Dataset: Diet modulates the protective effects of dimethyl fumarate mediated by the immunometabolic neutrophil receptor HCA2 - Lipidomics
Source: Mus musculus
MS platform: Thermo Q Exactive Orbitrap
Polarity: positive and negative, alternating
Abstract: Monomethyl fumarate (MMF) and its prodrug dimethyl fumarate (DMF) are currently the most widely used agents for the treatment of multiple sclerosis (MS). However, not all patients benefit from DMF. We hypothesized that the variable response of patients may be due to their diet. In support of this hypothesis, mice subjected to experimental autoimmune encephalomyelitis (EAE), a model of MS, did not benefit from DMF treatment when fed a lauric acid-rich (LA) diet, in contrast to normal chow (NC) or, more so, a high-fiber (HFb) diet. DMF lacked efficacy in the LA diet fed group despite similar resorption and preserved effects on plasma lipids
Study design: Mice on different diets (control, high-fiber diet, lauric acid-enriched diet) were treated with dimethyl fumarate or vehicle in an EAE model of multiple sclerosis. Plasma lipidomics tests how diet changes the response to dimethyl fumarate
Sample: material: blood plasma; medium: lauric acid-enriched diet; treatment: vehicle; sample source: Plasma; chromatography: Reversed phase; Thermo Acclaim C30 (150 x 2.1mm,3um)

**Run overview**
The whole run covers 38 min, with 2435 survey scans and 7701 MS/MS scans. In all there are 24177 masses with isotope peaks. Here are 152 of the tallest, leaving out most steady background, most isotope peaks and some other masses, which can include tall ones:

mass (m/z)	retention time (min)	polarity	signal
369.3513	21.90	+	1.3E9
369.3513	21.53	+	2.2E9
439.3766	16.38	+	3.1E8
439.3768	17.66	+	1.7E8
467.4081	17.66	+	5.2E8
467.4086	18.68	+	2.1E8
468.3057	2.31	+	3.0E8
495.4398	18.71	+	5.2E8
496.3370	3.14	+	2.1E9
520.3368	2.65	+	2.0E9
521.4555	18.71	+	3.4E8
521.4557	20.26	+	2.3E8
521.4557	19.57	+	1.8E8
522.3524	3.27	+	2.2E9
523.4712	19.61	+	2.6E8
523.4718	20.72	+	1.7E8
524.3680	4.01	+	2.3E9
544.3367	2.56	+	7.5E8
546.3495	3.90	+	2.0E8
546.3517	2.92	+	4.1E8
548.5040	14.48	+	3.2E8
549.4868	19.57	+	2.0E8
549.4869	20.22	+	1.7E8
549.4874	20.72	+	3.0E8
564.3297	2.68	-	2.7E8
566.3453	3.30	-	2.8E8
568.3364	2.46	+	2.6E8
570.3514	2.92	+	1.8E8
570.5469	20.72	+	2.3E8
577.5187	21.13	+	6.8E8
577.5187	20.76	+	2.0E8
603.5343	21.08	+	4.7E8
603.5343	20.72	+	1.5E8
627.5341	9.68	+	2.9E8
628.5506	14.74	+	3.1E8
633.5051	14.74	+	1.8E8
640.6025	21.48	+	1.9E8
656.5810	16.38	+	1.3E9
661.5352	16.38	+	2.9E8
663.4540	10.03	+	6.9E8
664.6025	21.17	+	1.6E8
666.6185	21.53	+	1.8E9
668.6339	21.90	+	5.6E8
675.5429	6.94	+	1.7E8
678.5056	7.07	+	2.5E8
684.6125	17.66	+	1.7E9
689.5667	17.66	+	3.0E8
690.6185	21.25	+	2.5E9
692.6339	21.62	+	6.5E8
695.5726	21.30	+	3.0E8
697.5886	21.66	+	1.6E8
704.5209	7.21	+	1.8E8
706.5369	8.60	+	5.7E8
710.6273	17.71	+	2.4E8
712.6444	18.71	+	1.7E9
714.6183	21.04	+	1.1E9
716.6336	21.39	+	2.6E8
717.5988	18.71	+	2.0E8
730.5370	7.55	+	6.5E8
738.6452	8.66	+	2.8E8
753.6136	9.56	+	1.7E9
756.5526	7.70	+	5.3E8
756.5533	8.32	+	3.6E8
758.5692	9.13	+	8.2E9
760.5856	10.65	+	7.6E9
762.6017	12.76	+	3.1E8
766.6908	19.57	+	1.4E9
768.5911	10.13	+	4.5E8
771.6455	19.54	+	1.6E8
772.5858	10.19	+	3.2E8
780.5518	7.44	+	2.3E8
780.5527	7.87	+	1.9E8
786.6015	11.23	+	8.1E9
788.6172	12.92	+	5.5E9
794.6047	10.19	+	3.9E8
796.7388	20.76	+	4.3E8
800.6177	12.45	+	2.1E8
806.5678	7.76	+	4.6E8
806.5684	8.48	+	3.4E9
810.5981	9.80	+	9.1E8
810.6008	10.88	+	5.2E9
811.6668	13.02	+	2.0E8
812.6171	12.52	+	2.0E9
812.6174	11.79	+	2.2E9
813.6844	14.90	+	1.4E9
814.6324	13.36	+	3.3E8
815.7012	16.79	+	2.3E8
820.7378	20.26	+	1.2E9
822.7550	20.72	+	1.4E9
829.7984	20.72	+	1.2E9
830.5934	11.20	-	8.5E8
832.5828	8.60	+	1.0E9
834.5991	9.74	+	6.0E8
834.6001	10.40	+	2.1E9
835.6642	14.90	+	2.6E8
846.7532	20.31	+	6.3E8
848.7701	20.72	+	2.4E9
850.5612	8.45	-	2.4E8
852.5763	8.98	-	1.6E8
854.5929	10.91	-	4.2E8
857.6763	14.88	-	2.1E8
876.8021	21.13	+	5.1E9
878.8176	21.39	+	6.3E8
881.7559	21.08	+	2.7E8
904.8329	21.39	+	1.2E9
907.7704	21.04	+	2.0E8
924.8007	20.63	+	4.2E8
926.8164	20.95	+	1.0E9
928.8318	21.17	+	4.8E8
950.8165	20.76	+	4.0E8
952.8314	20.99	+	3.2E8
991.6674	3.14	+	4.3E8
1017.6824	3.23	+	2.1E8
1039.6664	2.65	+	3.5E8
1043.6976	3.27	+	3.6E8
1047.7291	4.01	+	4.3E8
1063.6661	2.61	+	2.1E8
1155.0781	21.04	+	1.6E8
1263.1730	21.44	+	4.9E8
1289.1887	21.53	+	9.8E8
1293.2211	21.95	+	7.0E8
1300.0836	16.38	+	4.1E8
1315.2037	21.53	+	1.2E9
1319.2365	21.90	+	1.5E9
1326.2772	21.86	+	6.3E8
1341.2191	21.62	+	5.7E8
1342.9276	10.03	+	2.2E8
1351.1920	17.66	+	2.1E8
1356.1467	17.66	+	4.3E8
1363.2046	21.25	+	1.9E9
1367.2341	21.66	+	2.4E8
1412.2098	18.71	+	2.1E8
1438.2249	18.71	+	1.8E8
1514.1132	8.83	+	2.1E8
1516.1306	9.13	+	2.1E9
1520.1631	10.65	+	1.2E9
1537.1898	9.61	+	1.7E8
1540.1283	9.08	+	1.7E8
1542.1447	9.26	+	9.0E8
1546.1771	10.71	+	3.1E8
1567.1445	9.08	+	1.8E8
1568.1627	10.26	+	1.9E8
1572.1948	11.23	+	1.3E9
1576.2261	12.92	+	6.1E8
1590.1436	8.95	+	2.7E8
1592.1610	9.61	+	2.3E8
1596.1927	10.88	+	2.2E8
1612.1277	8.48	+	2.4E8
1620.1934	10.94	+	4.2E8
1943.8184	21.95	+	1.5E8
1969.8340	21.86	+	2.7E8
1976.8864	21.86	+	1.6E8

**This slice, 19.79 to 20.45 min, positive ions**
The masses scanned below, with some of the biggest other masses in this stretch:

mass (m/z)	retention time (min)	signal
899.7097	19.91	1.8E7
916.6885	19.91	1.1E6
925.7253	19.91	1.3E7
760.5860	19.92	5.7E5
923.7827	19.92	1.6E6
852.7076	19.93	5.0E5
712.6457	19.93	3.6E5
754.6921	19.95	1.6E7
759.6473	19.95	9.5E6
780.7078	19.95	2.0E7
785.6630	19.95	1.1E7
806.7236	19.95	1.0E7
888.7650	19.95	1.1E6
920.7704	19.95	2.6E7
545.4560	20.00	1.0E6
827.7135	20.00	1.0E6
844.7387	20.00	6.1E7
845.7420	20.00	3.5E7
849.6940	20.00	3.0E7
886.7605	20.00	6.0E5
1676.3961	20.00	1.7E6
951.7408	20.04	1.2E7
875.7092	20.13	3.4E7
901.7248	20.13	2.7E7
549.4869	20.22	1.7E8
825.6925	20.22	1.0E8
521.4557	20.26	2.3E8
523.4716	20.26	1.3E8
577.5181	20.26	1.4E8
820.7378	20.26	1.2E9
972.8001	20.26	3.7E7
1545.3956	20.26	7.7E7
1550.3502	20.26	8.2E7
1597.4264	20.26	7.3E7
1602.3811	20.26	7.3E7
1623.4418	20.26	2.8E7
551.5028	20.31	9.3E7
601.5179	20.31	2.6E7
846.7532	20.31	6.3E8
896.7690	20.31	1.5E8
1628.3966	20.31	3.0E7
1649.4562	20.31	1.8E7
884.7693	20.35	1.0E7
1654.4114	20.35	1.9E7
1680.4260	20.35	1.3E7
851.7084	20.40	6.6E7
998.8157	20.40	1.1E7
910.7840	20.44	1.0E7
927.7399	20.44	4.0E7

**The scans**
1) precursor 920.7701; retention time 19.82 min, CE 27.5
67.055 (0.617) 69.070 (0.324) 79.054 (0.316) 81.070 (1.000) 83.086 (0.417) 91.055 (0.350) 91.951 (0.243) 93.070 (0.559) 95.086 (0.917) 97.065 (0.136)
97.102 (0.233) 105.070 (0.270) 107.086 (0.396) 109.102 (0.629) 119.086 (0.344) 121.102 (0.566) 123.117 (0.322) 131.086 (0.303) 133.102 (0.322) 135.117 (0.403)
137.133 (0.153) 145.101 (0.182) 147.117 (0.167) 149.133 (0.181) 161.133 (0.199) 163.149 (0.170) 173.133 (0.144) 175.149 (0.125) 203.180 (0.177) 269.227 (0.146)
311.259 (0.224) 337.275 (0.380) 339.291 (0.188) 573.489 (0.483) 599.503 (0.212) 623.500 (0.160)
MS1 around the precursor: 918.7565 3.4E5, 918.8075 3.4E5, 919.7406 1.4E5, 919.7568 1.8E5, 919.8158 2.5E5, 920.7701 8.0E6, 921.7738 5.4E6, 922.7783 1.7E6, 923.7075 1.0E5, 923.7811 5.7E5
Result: Fragment formulas: 121.102 C9H13+, 109.102 C8H13+, 95.086 C7H11+, 93.070 C7H9+, 81.070 C6H9+, 67.055 C5H7+. Level 3: TG 56:8 | C59H98O6 | [M+NH4]+.

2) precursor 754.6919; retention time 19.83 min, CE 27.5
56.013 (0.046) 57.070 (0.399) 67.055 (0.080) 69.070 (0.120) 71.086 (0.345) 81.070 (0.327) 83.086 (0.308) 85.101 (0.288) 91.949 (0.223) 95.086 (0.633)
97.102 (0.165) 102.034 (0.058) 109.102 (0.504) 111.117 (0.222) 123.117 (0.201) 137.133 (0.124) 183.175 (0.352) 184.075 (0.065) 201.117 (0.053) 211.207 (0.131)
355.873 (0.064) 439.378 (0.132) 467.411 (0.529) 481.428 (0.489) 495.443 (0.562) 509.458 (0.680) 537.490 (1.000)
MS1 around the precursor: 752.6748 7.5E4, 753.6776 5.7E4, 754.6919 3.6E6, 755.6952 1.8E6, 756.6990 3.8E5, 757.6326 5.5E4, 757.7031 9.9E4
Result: Lipid: TG 43:0 (C46H88O6, [M+NH4]+).

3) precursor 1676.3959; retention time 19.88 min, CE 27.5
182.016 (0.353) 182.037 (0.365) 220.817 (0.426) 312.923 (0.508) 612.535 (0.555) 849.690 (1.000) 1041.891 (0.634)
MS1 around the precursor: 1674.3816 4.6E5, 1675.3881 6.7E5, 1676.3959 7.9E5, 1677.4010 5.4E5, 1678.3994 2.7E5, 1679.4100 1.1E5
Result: Ion formula C106H188NaO12+; adduct and structure open. Another ion of the same compound would help confirm this. Some main peaks are unassigned, so the spectrum may be mixed.

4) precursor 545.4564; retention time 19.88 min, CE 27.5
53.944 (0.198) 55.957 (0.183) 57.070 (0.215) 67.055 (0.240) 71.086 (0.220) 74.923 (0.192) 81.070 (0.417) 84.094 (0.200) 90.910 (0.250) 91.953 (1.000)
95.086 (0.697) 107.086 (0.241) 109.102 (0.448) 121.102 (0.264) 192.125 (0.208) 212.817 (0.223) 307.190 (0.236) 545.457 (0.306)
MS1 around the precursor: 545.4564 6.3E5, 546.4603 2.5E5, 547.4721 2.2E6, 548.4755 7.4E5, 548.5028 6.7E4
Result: Ion formula C33H62NaO4+; adduct and structure open. Another ion of the same compound would help confirm this.

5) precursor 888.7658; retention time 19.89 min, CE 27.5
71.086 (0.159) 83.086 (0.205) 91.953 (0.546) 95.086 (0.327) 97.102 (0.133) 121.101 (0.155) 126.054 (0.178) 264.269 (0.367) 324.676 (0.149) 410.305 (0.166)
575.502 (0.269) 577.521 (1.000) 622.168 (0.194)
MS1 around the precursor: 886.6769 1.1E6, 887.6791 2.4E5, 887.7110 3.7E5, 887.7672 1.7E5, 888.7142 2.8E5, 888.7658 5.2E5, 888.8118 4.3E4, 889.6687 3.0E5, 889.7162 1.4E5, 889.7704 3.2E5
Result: Ion formula C55H102NO7+; adduct and structure open. A better scan would help confirm this.

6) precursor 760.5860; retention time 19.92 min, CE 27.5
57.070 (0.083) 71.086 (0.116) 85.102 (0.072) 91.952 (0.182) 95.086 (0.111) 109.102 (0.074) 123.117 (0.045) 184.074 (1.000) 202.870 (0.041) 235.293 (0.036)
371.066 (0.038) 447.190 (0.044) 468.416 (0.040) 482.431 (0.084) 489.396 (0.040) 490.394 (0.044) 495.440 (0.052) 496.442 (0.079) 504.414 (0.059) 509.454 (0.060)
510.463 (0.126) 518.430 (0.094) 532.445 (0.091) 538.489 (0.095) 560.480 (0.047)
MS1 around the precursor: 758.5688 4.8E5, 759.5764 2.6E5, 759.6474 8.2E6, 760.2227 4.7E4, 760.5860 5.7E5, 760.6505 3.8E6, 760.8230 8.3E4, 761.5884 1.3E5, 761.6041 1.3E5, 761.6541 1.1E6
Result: Likely formula C42H82NO8P ([M+H]+, ion C42H83NO8P+). Class: Glycerophospholipids. The spectrum may be mixed.

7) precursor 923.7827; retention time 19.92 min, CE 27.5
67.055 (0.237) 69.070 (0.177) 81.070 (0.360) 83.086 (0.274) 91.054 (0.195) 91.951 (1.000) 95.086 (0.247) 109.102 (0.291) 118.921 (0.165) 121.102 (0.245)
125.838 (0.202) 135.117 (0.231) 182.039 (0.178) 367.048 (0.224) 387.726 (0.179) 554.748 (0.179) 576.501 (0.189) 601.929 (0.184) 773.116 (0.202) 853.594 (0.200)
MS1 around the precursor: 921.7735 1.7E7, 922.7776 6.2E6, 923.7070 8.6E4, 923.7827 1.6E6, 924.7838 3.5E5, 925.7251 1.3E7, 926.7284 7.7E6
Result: Ion formula C58H103N2O6+; adduct and structure open. Another ion of the same compound would help confirm this.

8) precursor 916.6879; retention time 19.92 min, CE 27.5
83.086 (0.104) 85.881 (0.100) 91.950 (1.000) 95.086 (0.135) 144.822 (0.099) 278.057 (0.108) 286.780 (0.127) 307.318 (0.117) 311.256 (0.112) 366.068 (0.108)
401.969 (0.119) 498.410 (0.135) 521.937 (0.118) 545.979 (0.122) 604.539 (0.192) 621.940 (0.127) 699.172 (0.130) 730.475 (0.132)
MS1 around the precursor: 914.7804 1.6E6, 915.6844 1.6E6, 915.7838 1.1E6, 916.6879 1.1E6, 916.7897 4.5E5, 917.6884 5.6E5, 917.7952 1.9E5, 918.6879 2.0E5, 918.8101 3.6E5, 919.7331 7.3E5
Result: Fragments with one fitting formula: 95.086 C7H11+, 83.086 C6H11+. No confident formula. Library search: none.

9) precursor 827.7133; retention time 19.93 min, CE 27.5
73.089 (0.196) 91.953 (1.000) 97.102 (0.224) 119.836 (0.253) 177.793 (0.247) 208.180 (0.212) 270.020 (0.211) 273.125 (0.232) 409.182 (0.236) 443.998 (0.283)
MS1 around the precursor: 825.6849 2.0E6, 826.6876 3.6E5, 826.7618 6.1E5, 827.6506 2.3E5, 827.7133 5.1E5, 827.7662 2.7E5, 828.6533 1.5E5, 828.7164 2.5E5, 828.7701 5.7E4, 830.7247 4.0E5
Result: Best ion formula, uncertain: C53H95O6+. Another ion of the same compound would help confirm this. Some main peaks are unassigned, so the spectrum may be mixed.

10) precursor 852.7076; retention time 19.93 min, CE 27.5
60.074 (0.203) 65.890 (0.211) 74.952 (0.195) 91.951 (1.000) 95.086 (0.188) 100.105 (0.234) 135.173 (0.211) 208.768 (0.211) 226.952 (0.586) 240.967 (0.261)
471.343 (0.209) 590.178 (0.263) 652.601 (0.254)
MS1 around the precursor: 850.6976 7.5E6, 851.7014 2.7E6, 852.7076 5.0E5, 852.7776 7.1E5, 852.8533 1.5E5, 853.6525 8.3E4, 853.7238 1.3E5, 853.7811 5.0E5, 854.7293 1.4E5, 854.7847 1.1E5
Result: Best ion formula, uncertain: C52H95NNaO6+. Another ion of the same compound would help confirm this. Some main peaks are unassigned, so the spectrum may be mixed. The spectrum may be mixed.

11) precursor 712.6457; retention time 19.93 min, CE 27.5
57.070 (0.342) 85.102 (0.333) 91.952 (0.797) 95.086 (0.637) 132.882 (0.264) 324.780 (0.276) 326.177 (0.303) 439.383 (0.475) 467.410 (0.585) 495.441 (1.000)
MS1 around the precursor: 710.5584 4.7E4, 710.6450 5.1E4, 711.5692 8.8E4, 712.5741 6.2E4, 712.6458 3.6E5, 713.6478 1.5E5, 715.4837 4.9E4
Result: Ion formula C43H86NO6+; adduct and structure open. Class: Glycerolipids.

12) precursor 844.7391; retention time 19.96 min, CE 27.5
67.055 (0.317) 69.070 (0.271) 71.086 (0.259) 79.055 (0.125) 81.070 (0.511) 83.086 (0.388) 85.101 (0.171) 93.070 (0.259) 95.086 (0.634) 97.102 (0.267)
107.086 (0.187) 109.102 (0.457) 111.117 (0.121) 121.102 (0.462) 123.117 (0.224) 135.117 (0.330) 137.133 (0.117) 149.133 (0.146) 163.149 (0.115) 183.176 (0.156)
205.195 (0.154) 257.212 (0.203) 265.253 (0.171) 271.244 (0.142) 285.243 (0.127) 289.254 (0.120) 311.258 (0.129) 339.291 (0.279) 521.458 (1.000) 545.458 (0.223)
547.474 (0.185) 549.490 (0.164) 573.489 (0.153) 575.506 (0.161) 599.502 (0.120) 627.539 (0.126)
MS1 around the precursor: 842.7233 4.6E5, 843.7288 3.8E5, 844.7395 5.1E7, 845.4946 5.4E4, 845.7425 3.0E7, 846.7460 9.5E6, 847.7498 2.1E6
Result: [M+NH4]+ of TG 50:4, C53H94O6 (rule-based lipid annotation).

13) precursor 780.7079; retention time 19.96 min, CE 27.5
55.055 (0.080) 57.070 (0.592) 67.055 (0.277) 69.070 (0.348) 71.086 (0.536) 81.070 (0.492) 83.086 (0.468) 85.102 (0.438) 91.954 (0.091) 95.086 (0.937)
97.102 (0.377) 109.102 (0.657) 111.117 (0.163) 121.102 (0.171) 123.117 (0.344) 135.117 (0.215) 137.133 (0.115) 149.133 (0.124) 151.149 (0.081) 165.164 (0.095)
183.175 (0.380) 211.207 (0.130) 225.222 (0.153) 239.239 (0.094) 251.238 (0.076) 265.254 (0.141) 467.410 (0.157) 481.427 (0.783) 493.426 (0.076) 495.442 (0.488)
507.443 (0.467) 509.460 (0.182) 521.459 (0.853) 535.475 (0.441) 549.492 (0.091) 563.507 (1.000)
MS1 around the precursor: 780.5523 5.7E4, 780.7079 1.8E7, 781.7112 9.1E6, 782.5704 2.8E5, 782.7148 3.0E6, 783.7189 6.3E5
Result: Lipid: TG 45:1 (C48H90O6, [M+NH4]+).

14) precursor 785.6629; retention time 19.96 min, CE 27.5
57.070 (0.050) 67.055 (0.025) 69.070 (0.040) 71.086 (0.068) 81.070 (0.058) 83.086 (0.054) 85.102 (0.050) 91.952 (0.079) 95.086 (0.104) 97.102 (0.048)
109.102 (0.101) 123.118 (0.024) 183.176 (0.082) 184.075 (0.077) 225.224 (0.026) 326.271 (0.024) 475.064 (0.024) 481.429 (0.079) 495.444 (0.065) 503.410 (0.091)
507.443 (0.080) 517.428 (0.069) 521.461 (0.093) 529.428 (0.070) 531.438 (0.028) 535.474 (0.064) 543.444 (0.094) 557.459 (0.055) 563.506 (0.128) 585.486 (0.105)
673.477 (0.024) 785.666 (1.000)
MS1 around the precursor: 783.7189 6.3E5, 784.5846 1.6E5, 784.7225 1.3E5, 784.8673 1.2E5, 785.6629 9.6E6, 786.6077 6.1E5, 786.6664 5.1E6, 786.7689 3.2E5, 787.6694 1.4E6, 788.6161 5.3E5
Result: Appears at about the same time as scan 13, and together they fit one molecule, C48H90O6, as [M+NH4]+ there and [M+Na]+ here. Going by this scan only: Fragments with one fitting formula: 109.102 C8H13+, 95.086 C7H11+, 83.086 C6H11+, 81.070 C6H9+, 71.086 C5H11+. No confident formula. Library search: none.

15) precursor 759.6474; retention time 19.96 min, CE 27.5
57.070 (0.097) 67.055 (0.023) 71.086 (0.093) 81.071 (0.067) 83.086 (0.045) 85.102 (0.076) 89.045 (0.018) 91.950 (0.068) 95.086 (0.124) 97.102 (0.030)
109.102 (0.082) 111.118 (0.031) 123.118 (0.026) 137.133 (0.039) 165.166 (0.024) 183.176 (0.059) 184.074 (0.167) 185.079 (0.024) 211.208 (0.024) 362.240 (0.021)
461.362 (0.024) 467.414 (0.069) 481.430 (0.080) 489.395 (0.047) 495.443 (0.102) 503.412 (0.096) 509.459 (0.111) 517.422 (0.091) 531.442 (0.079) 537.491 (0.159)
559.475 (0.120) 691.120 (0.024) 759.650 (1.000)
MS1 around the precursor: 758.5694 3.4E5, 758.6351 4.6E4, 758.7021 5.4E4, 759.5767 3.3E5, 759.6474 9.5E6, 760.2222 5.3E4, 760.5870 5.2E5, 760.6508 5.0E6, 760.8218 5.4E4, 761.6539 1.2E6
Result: Elutes with scan 2, and together they fit one molecule, C46H88O6, as [M+NH4]+ there and [M+Na]+ here. From this scan alone: Tentative formulas, best first: C48H87O6+ 0.51. Top candidate: [M+H]+ of C48H86O6. Assuming C48H87O6+: peaks explained: 559.475 C36H63O4+, 537.491 C34H65O4+, 95.086 C7H11+. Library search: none.

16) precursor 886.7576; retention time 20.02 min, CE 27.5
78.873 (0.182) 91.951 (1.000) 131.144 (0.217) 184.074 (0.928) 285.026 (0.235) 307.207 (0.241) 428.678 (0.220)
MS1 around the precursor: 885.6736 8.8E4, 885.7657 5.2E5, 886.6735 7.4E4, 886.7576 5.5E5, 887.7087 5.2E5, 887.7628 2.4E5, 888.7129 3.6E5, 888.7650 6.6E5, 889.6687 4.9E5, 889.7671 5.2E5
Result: Level 3: PC O-44:1 | C52H104NO7P | [M+H]+. Sum composition; the individual chains are not resolved.

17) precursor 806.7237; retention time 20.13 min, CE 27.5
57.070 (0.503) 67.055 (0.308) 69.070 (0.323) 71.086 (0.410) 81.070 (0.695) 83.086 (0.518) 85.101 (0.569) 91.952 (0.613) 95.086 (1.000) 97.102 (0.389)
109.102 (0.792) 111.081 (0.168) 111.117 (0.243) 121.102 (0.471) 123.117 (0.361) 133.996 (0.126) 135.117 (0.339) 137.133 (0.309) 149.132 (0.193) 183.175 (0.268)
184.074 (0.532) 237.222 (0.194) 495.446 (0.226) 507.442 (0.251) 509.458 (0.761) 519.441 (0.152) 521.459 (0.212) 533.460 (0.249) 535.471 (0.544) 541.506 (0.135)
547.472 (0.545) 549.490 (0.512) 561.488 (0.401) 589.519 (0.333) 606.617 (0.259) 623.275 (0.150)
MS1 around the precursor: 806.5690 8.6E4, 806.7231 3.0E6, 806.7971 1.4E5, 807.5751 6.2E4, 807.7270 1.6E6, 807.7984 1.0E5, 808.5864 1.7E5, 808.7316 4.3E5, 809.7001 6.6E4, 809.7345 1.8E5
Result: Assigned ions: 509.458 C32H61O4+, 109.102 C8H13+, 95.086 C7H11+. Formula only (level 4): ion C50H96NO6+; adduct uncertain.

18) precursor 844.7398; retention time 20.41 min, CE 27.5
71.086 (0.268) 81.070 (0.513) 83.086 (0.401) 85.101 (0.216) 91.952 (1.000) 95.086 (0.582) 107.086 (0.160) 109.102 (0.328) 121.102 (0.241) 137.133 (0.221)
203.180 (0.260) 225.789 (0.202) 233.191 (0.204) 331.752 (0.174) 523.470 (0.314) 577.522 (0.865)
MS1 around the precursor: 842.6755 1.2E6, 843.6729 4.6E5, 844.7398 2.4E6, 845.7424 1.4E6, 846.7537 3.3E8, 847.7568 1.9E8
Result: Assigned product ions: 577.522 C37H69O4+, 95.086 C7H11+. Ion formula C53H98NO6+; adduct and structure open. Class: Glycerolipids.

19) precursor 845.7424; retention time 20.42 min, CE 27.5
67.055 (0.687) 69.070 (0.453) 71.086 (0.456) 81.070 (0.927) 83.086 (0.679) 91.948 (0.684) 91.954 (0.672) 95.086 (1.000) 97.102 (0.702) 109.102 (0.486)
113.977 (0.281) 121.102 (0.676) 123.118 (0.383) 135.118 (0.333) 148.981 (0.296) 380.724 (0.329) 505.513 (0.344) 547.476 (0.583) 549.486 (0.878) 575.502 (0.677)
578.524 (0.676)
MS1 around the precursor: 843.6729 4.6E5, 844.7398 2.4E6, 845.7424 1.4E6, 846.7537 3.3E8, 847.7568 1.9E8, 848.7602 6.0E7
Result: Best ion formula, uncertain: C53H98NO6+.

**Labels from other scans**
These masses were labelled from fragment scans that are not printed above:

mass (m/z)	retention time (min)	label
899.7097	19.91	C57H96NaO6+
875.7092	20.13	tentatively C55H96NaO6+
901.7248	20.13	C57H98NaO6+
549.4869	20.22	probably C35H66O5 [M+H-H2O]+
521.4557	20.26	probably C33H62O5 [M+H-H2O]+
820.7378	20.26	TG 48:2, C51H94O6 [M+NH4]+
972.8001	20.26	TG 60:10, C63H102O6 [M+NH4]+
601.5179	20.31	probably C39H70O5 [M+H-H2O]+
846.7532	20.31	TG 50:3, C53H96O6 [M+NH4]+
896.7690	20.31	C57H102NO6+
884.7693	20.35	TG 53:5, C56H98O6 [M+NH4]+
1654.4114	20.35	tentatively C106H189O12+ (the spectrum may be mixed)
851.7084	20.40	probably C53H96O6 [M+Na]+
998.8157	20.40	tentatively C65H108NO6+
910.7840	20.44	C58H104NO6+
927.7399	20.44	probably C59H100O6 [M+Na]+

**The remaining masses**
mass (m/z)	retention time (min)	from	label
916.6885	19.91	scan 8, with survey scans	probably an isotope peak of 915.6849
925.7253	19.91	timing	probably [M+Na]+ of the molecule that gives 920.7704 (TG 56:8)
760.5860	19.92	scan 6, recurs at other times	probably C42H82NO8P [M+H]+ (the spectrum may be mixed) (perhaps background, or a peak's tail)
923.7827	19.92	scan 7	probably C58H103N2O6+
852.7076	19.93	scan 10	tentatively C52H95NNaO6+ (the spectrum may be mixed)
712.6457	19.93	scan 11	C43H86NO6+
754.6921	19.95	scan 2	TG 43:0, C46H88O6 [M+NH4]+
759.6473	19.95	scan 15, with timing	probably [M+Na]+ of the molecule that gives 754.6921 (TG 43:0)
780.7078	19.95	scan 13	TG 45:1, C48H90O6 [M+NH4]+
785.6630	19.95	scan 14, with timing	probably [M+Na]+ of the molecule that gives 780.7078 (TG 45:1)
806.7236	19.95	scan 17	C50H96NO6+
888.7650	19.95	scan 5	probably C55H102NO7+
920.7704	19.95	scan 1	TG 56:8, C59H98O6 [M+NH4]+
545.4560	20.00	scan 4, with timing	C33H62NaO4+, probably an in-source fragment of the molecule that gives 844.7387 (TG 50:4)
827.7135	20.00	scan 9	tentatively C53H95O6+ (the spectrum may be mixed)
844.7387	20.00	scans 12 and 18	TG 50:4, C53H94O6 [M+NH4]+
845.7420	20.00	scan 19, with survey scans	probably an isotope peak of 844.7387
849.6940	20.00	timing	probably [M+Na]+ of the molecule that gives 844.7387 (TG 50:4)
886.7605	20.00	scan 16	PC O-44:1, C52H104NO7P [M+H]+
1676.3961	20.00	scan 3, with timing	probably [2M+Na]+ of the molecule that gives 844.7387 (TG 50:4)
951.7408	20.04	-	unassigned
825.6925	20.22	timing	probably [M+Na]+ of the molecule that gives 820.7378 (TG 48:2)
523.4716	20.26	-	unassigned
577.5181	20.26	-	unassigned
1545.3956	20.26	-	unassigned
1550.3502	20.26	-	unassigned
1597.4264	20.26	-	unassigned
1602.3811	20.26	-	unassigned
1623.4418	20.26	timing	probably [2M+NH4]+ of the molecule that gives 820.7378 (TG 48:2)
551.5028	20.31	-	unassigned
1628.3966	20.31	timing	probably [2M+Na]+ of the molecule that gives 820.7378 (TG 48:2)
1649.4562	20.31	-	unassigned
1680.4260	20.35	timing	probably [2M+Na]+ of the molecule that gives 846.7532 (TG 50:3)

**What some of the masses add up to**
- At 19.95 min, 2 masses probably come from one molecule, TG 56:8 (C59H98O6): 920.7704 [M+NH4]+ and 925.7253 [M+Na]+.
- At 19.95 min, 2 masses probably come from one molecule, TG 45:1 (C48H90O6): 780.7078 [M+NH4]+ and 785.6630 [M+Na]+.
- At 19.95 min, 2 masses probably come from one molecule, TG 43:0 (C46H88O6): 754.6921 [M+NH4]+ and 759.6473 [M+Na]+.
- At 20.00 min, 4 masses probably come from one molecule, TG 50:4 (C53H94O6): 844.7387 [M+NH4]+, 849.6940 [M+Na]+, 1676.3961 [2M+Na]+ and 545.4560 fragment.
- At 20.26 min, 4 masses probably come from one molecule, TG 48:2 (C51H94O6): 820.7378 [M+NH4]+, 825.6925 [M+Na]+, 1628.3966 [2M+Na]+ and 1623.4418 [2M+NH4]+.
- At 20.31 min, 2 masses probably come from one molecule, TG 50:3 (C53H96O6): 846.7532 [M+NH4]+ and 1680.4260 [2M+Na]+.